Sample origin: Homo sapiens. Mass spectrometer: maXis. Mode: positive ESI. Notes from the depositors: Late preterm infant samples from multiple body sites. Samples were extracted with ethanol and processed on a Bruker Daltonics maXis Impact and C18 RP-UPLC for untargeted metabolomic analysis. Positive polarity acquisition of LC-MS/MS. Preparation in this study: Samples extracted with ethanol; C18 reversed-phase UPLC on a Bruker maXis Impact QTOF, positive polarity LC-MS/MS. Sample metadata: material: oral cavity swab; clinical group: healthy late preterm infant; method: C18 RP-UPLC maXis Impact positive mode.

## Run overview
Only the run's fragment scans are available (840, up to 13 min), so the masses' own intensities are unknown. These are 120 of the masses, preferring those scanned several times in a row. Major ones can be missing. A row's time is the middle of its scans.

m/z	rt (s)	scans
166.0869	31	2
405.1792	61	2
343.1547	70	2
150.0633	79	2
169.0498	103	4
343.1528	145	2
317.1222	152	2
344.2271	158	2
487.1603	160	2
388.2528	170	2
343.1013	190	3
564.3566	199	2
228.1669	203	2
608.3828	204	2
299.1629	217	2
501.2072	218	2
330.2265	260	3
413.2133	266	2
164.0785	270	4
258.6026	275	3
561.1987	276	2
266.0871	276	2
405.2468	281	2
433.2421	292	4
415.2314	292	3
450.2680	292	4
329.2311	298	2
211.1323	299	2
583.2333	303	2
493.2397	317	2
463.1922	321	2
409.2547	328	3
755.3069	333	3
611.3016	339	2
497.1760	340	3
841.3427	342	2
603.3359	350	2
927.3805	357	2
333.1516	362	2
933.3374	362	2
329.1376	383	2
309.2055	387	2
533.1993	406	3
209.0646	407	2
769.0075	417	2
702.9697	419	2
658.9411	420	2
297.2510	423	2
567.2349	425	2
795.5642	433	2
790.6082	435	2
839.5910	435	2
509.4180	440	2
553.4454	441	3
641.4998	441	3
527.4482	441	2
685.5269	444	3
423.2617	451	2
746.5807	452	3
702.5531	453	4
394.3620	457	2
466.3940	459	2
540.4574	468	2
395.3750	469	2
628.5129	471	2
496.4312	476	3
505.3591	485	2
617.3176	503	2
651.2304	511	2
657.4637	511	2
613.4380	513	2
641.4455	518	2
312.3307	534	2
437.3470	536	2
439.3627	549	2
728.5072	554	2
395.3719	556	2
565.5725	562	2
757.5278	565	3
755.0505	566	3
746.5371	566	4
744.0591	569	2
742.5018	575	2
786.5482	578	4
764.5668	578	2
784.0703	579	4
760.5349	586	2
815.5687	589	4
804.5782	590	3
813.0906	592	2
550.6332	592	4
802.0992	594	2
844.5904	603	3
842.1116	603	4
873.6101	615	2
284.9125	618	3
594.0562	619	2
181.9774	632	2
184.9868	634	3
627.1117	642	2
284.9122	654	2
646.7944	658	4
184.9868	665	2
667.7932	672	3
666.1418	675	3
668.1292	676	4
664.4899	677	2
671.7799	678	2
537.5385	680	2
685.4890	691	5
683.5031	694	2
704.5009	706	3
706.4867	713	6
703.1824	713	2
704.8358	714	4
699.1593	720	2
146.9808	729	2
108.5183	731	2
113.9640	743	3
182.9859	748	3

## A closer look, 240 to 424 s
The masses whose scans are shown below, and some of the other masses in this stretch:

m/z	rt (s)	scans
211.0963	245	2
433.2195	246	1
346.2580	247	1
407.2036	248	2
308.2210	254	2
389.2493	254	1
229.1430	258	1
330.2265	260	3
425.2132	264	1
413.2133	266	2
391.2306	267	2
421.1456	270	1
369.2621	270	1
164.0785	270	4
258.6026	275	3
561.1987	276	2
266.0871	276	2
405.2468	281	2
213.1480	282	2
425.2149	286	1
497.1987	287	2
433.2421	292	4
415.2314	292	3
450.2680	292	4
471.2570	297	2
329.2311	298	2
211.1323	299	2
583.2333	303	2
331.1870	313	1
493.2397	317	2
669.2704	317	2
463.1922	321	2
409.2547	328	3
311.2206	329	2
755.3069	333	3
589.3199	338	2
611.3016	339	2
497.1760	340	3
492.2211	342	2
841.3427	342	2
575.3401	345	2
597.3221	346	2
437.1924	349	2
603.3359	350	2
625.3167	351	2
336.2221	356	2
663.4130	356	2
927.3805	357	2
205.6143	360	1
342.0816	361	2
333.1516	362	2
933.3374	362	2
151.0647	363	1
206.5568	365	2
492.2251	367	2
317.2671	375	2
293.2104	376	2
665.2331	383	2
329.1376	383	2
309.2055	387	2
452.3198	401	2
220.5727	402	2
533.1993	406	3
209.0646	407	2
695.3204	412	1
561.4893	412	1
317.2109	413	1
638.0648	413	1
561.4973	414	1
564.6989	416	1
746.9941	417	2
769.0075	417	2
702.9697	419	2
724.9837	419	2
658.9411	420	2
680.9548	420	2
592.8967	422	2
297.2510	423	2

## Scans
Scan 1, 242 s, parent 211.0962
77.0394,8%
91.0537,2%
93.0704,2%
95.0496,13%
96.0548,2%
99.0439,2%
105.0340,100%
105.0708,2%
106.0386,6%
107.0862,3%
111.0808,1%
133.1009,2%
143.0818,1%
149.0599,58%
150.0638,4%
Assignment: [M+H]+ of C11H14O4, probably 2-(2-Hydroxyethoxy)ethyl benzoate, O=C(OCCOCCO)c1ccccc1. Confidence 0.74. Class: Benzene and substituted derivatives.
Peaks:
- m/z 149.0599 C9H9O2+ (piece *CCOC(=O)c1ccccc1)
- m/z 105.0340 C7H5O+ benzoyl
- m/z 95.0496 C6H7O+
- m/z 77.0394 C6H5+ phenyl
Ranked candidates for C11H14O4 [M+H]+:
- 2-(2-Hydroxyethoxy)ethyl benzoate, O=C(OCCOCCO)c1ccccc1: 74%
- not listed: 26%

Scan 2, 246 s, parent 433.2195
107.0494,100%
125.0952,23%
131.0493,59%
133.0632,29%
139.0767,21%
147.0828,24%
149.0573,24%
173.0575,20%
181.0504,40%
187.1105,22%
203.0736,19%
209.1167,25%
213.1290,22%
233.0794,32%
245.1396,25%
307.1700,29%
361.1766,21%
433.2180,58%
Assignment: No confident formula. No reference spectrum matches.

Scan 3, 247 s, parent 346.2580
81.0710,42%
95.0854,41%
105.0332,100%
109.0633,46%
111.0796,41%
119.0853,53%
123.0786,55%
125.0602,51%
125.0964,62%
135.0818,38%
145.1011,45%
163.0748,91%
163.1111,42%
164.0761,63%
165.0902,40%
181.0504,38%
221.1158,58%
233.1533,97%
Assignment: Ion C18H36NO5+, likely [M+H]+ of C18H35NO5; structure open. A better scan would help confirm this. Confidence 0.73.
Peaks:
- m/z 233.1533 C15H21O2+
- m/z 165.0902 C10H13O2+
- m/z 163.1111 C11H15O+
- m/z 163.0748 C10H11O2+
- m/z 145.1011 C11H13+
- m/z 125.0964 C8H13O+
- m/z 125.0602 C7H9O2+
- m/z 119.0853 C9H11+
- m/z 111.0796 C7H11O+
- m/z 105.0332 C7H5O+
- m/z 95.0854 C7H11+

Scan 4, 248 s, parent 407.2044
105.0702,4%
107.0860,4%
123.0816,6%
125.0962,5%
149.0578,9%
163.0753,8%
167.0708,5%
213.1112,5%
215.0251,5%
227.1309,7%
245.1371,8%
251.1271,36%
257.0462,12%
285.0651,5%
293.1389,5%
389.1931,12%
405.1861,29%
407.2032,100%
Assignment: Ion formula probably C22H31O7+. A better scan would help confirm this.

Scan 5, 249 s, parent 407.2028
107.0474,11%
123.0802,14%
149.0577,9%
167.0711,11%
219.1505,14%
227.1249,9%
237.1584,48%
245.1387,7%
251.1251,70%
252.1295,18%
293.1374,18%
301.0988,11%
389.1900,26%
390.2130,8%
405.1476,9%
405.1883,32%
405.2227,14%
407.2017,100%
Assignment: No confident formula. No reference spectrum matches.

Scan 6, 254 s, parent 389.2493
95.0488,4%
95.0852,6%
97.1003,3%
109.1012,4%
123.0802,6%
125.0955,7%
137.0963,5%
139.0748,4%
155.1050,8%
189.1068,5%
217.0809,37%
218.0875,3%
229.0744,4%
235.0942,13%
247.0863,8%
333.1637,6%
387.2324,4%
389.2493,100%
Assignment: Small ions: 109.1012 C8H13+, 97.1003 C7H13+, 95.0852 C7H11+. No confident formula. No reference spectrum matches.

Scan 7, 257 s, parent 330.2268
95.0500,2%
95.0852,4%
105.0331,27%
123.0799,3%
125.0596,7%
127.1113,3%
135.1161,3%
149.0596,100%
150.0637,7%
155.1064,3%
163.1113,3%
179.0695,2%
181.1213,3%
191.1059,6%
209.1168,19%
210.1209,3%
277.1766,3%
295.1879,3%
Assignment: Ion C17H32NO5+, likely [M+NH4]+ of C17H28O5; structure open. A better scan would help confirm this. Confidence 0.75.
Peaks:
- m/z 149.0596 C9H9O2+
- m/z 125.0596 C7H9O2+
- m/z 105.0331 C7H5O+

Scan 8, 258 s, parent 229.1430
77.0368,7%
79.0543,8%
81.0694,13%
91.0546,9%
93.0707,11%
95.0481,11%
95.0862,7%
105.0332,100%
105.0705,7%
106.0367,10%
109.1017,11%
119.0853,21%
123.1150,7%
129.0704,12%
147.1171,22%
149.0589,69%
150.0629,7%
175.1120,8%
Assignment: Ion C12H21O4+, likely [M+H]+ of C12H20O4; structure open. Confidence 0.87.
Peaks:
- m/z 175.1120 C12H15O+ (3 H2O lost)
- m/z 149.0589 C9H9O2+
- m/z 147.1171 C11H15+
- m/z 129.0704 C10H9+
- m/z 119.0853 C9H11+
- m/z 109.1017 C8H13+
- m/z 105.0705 C8H9+
- m/z 105.0332 C7H5O+
- m/z 95.0862 C7H11+
- m/z 95.0481 C6H7O+
- m/z 93.0707 C7H9+
- m/z 91.0546 C7H7+
- m/z 81.0694 C6H9+
- m/z 79.0543 C6H7+

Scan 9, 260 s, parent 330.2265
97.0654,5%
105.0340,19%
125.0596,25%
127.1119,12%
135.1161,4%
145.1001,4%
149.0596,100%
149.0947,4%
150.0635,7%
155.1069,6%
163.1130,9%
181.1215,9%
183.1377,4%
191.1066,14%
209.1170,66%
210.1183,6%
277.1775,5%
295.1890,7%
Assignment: Ion C17H32NO5+, likely [M+NH4]+ of C17H28O5; structure open. A better scan would help confirm this. Confidence 0.76.
Peaks:
- m/z 295.1890 C17H27O4+ (H2O + NH3 lost)
- m/z 183.1377 C11H19O2+
- m/z 181.1215 C11H17O2+
- m/z 155.1069 C9H15O2+
- m/z 149.0596 C9H9O2+
- m/z 135.1161 C10H15+
- m/z 127.1119 C8H15O+
- m/z 125.0596 C7H9O2+
- m/z 105.0340 C7H5O+
- m/z 97.0654 C6H9O+

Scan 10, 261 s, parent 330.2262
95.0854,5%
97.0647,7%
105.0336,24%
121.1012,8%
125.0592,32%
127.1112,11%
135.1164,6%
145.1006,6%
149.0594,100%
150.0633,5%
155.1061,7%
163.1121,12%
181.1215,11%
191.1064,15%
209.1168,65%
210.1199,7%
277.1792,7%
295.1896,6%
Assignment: Ion C17H32NO5+, likely [M+NH4]+ of C17H28O5; structure open. A better scan would help confirm this. Confidence 0.76.
Peaks:
- m/z 295.1896 C17H27O4+ (H2O + NH3 lost)
- m/z 277.1792 C17H25O3+ (2 H2O + NH3 lost)
- m/z 181.1215 C11H17O2+
- m/z 163.1121 C11H15O+
- m/z 155.1061 C9H15O2+
- m/z 149.0594 C9H9O2+
- m/z 145.1006 C11H13+
- m/z 135.1164 C10H15+
- m/z 127.1112 C8H15O+
- m/z 125.0592 C7H9O2+
- m/z 121.1012 C9H13+
- m/z 105.0336 C7H5O+
- m/z 97.0647 C6H9O+
- m/z 95.0854 C7H11+

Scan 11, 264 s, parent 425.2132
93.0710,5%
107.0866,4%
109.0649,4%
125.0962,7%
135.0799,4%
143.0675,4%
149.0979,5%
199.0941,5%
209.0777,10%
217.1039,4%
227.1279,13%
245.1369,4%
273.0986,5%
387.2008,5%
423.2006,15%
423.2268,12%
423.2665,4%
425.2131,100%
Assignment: Ion formula probably C20H34NaO8+. Confidence 0.55.
Peaks:
- m/z 425.2131 precursor
- m/z 273.0986 C12H17O7+
- m/z 227.1279 C12H19O4+
- m/z 217.1039 C8H18NaO5+
- m/z 209.0777 C9H14NaO4+
- m/z 199.0941 C8H16NaO4+
- m/z 143.0675 C5H12NaO3+
- m/z 135.0799 C9H11O+
- m/z 125.0962 C8H13O+
- m/z 109.0649 C7H9O+
- m/z 107.0866 C8H11+

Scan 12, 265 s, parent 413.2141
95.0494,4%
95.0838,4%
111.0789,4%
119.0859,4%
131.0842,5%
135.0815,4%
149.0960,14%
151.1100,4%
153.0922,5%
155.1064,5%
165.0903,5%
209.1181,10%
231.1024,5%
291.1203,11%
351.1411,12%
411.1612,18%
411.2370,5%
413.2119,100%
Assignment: Small ions: 135.0815 C9H11O+, 119.0859 C9H11+. No confident formula. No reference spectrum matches.

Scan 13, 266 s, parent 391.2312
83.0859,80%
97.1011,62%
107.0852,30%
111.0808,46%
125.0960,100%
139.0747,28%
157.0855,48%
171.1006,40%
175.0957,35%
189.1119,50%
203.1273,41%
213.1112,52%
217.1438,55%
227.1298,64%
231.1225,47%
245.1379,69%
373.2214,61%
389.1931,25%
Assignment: Ion formula probably C19H35O8+.
Peaks:
- m/z 373.2214 C19H33O7+ (H2O lost)
- m/z 245.1379 C12H21O5+
- m/z 231.1225 C11H19O5+
- m/z 217.1438 C11H21O4+
- m/z 213.1112 C11H17O4+
- m/z 203.1273 C10H19O4+
- m/z 189.1119 C9H17O4+
- m/z 175.0957 C8H15O4+
- m/z 171.1006 C9H15O3+
- m/z 157.0855 C8H13O3+
- m/z 139.0747 C8H11O2+
- m/z 125.0960 C8H13O+
- m/z 111.0808 C7H11O+
- m/z 107.0852 C8H11+
- m/z 97.1011 C7H13+
- m/z 83.0859 C6H11+

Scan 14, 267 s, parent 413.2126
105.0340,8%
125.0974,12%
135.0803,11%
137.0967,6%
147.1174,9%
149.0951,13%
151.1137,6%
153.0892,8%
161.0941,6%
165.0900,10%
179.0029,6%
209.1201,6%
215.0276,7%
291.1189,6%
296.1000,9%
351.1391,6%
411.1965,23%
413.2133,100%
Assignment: Ion formula probably C20H33N2O5S+. A better scan would help confirm this. Confidence 0.72.
Peaks:
- m/z 413.2133 precursor
- m/z 351.1391 C17H23N2O4S+
- m/z 215.0276 C11H7N2OS+
- m/z 209.1201 C9H21O3S+
- m/z 179.0029 C8H5NO2S+•
- m/z 165.0900 C10H13O2+
- m/z 149.0951 C10H13O+
- m/z 147.1174 C11H15+
- m/z 137.0967 C9H13O+
- m/z 135.0803 C9H11O+
- m/z 105.0340 C7H5O+

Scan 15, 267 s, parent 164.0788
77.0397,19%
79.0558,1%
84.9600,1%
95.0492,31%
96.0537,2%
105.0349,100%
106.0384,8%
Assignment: Ion formula probably C10H11O2+. What was isolated is the M+1 isotope of that ion.

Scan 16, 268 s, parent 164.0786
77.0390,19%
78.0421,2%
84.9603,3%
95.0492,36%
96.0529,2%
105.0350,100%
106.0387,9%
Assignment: Ion formula C10H11O2+; adduct and structure open. What was isolated is the M+1 isotope of that ion.

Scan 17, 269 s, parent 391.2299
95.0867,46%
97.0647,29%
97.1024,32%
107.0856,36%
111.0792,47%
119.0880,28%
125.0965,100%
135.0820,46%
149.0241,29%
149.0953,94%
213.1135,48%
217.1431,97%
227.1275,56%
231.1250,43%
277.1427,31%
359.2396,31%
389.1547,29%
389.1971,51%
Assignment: Tentatively Lubiprostone, CCCCC(F)(F)C1(O)CCC2C(CC(=O)C2CCCCCCC(=O)O)O1 (C20H32F2O5, [M+H]+). Confidence 0.56. Class: Fatty Acyls.
Peaks:
- m/z 277.1427 C13H22FO5+
- m/z 217.1431 C11H21O4+
- m/z 149.0953 C10H13O+
- m/z 135.0820 C6H12FO2+
- m/z 125.0965 C8H13O+
- m/z 107.0856 C8H11+
- m/z 97.0647 C6H9O+
Ranked candidates for C20H32F2O5 [M+H]+:
- Lubiprostone, CCCCC(F)(F)C1(O)CCC2C(CC(=O)C2CCCCCCC(=O)O)O1: 56%
- not listed: 44%

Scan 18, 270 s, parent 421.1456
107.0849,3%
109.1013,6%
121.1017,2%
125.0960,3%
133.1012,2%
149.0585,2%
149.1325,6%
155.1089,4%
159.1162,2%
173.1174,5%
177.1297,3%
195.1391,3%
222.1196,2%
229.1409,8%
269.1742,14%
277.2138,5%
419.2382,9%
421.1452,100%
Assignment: Ion formula probably C19H26NaO9+. A better scan would help confirm this. Confidence 0.74.
Peaks:
- m/z 421.1452 precursor
- m/z 269.1742 C15H25O4+
- m/z 195.1391 C12H19O2+
- m/z 173.1174 C9H17O3+
- m/z 159.1162 C12H15+
- m/z 149.1325 C11H17+
- m/z 133.1012 C10H13+
- m/z 125.0960 C8H13O+
- m/z 121.1017 C9H13+
- m/z 109.1013 C8H13+
- m/z 107.0849 C8H11+

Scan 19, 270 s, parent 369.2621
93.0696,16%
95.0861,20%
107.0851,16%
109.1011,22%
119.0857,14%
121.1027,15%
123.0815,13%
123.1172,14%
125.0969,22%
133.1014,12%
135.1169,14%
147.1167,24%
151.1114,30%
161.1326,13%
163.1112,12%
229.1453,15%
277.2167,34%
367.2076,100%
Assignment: Ion C21H37O5+, likely [M+H]+ of C21H36O5; structure open. Confidence 0.80.
Peaks:
- m/z 277.2167 C18H29O2+ (C3H8O3 lost)
- m/z 163.1112 C11H15O+
- m/z 161.1326 C12H17+
- m/z 151.1114 C10H15O+
- m/z 147.1167 C11H15+
- m/z 135.1169 C10H15+
- m/z 133.1014 C10H13+
- m/z 125.0969 C8H13O+
- m/z 123.1172 C9H15+
- m/z 123.0815 C8H11O+
- m/z 119.0857 C9H11+
- m/z 109.1011 C8H13+
- m/z 107.0851 C8H11+
- m/z 95.0861 C7H11+
- m/z 93.0696 C7H9+

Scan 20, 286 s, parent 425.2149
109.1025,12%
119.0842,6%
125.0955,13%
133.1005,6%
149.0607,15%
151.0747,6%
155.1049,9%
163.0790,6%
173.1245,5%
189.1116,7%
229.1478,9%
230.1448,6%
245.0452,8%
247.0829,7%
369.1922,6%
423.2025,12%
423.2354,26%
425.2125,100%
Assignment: Small ions: 133.1005 C10H13+. No confident formula. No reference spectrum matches.

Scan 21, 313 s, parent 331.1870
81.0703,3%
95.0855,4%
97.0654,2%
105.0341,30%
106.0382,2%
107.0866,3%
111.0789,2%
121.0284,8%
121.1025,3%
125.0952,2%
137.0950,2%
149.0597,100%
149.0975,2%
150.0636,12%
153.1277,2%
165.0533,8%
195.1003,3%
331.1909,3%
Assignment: Tentatively 2-(2-heptoxyethoxy)ethyl benzoate, CCCCCCCOCCOCCOC(=O)c1ccccc1 (C18H28O4, [M+Na]+). Confidence 0.54.
Peaks:
- m/z 331.1909 precursor
- m/z 165.0533 C7H10NaO3+
- m/z 149.0597 C9H9O2+
- m/z 121.0284 C7H5O2+
- m/z 105.0341 C7H5O+
- m/z 95.0855 C7H11+
Ranked candidates for C18H28O4 [M+Na]+:
- 2-(2-heptoxyethoxy)ethyl benzoate, CCCCCCCOCCOCCOC(=O)c1ccccc1: 54%
- not listed: 46%

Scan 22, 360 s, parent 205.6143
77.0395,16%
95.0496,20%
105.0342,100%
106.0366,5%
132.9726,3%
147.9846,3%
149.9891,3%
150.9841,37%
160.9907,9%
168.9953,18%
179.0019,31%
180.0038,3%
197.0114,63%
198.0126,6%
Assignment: No confident formula. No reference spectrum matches.

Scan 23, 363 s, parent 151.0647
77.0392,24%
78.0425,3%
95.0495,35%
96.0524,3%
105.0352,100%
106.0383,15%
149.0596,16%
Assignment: Small ions: 95.0495 C6H7O+, 77.0392 C6H5+. No confident formula. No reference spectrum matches.

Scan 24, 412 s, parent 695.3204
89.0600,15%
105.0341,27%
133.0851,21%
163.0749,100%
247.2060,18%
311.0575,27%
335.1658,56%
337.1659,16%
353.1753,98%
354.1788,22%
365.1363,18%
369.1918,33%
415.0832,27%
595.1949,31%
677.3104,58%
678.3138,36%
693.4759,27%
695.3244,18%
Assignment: Neutral losses: H2O to 677.3104. Small ions: 89.0600 C4H9O2+. No confident formula. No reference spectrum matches.

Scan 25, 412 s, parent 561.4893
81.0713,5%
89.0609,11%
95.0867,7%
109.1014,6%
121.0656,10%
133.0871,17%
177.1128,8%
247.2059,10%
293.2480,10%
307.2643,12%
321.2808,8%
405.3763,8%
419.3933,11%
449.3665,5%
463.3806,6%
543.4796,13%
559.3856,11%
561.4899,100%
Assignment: Ion formula C36H65O4+; adduct and structure open.

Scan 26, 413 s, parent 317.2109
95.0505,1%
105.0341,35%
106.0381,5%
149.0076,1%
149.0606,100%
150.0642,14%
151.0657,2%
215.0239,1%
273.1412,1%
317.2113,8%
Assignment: Ion formula probably C20H29O3+. This spectrum alone may not be enough to confirm it. Confidence 0.62.
Peaks:
- m/z 317.2113 precursor
- m/z 149.0606 C9H9O2+
- m/z 105.0341 C7H5O+

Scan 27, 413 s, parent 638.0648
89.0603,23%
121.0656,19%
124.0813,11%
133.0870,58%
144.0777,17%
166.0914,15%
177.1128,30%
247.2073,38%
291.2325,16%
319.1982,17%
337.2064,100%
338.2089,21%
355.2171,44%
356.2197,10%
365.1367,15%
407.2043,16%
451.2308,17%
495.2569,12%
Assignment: Small ions: 121.0656 C8H9O+, 89.0603 C4H9O2+. No confident formula. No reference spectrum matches.

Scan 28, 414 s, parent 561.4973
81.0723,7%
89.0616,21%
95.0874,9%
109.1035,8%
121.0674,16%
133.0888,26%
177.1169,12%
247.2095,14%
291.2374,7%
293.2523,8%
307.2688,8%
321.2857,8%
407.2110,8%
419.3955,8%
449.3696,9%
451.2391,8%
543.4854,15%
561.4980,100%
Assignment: Neutral losses: H2O to 543.4854. No confident formula. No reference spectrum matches.

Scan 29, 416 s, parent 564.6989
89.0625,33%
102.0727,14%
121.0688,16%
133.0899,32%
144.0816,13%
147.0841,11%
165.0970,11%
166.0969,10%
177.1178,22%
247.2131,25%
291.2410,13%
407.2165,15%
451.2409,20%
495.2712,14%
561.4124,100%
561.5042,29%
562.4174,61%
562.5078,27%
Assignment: Small ions: 166.0969 C8H12N3O+, 144.0816 C10H10N+. No confident formula. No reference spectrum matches.

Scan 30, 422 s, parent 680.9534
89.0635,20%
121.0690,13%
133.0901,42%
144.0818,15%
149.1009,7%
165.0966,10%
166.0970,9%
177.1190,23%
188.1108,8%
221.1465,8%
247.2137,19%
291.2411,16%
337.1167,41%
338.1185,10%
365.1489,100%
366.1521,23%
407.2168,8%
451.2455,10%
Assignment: Small ions: 166.0970 C8H12N3O+, 144.0818 C10H10N+. No confident formula. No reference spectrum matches.

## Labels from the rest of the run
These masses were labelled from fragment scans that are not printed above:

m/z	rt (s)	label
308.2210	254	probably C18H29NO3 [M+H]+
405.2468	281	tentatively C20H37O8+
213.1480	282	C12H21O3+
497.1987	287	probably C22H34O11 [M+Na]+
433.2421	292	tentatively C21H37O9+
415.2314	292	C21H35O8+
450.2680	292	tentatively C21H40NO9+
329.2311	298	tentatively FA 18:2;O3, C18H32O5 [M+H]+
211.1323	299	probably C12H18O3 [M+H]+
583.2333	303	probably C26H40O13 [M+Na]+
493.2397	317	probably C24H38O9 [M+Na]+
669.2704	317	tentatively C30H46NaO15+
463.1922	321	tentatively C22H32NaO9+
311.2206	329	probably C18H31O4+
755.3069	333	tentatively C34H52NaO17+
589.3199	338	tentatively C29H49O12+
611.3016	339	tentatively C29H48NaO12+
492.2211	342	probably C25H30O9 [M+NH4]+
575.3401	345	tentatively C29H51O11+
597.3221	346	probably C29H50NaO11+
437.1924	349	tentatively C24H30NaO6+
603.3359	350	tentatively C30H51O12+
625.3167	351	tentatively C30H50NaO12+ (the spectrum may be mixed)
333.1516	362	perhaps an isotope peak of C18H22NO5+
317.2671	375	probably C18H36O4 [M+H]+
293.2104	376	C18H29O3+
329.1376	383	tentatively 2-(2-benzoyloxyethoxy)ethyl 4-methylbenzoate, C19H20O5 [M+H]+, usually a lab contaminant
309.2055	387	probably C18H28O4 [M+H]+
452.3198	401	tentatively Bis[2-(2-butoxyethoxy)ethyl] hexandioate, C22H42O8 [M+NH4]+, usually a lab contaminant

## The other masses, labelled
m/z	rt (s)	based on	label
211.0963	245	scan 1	likely 2-(2-Hydroxyethoxy)ethyl benzoate, C11H14O4 [M+H]+, usually a lab contaminant
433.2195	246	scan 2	unassigned
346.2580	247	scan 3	probably C18H35NO5 [M+H]+
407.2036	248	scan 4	tentatively C22H31O7+
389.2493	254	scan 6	unassigned
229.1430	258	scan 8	probably C12H20O4 [M+H]+
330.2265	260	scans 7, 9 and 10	probably C17H28O5 [M+NH4]+
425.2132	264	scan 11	tentatively C20H34NaO8+
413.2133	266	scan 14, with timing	tentatively C20H33N2O5S+, though it may just be [M+Na]+ of the molecule that gives 391.2306 (tentatively Lubiprostone)
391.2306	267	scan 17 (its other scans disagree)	tentatively Lubiprostone, C20H32F2O5 [M+H]+
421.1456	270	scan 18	tentatively C19H26NaO9+
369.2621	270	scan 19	probably C21H36O5 [M+H]+
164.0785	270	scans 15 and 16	perhaps an isotope peak of C10H11O2+
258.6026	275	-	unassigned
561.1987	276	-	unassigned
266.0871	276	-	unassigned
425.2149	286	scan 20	unassigned
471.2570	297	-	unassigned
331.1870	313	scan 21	tentatively 2-(2-heptoxyethoxy)ethyl benzoate, C18H28O4 [M+Na]+, usually a lab contaminant
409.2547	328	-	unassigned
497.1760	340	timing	probably [M+Na]+ of the molecule that gives 492.2211 (C25H30O9)
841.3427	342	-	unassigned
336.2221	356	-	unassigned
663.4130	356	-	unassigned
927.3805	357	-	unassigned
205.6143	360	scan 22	unassigned
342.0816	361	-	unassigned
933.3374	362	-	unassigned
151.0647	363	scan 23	unassigned
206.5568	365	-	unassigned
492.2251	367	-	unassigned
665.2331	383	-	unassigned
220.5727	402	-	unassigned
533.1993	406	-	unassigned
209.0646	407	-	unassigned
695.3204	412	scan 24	unassigned
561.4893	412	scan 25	probably C36H65O4+
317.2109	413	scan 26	tentatively C20H29O3+
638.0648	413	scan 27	unassigned
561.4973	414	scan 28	unassigned
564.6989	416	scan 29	unassigned
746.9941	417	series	likely an ethoxylated polymer, one of a series 44.026 Da apart in neutral mass
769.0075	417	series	likely an ethoxylated polymer, one of a series 44.026 Da apart in neutral mass
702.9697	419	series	likely an ethoxylated polymer, one of a series 44.026 Da apart in neutral mass
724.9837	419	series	likely an ethoxylated polymer, one of a series 44.026 Da apart in neutral mass
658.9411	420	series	likely an ethoxylated polymer, one of a series 44.026 Da apart in neutral mass
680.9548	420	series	likely an ethoxylated polymer, one of a series 44.026 Da apart in neutral mass
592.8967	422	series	likely an ethoxylated polymer, one of a series 44.026 Da apart in neutral mass
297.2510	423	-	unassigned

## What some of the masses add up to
- At 342 s, 2 masses probably come from one molecule, C25H30O9: 492.2211 [M+NH4]+ and 497.1760 [M+Na]+.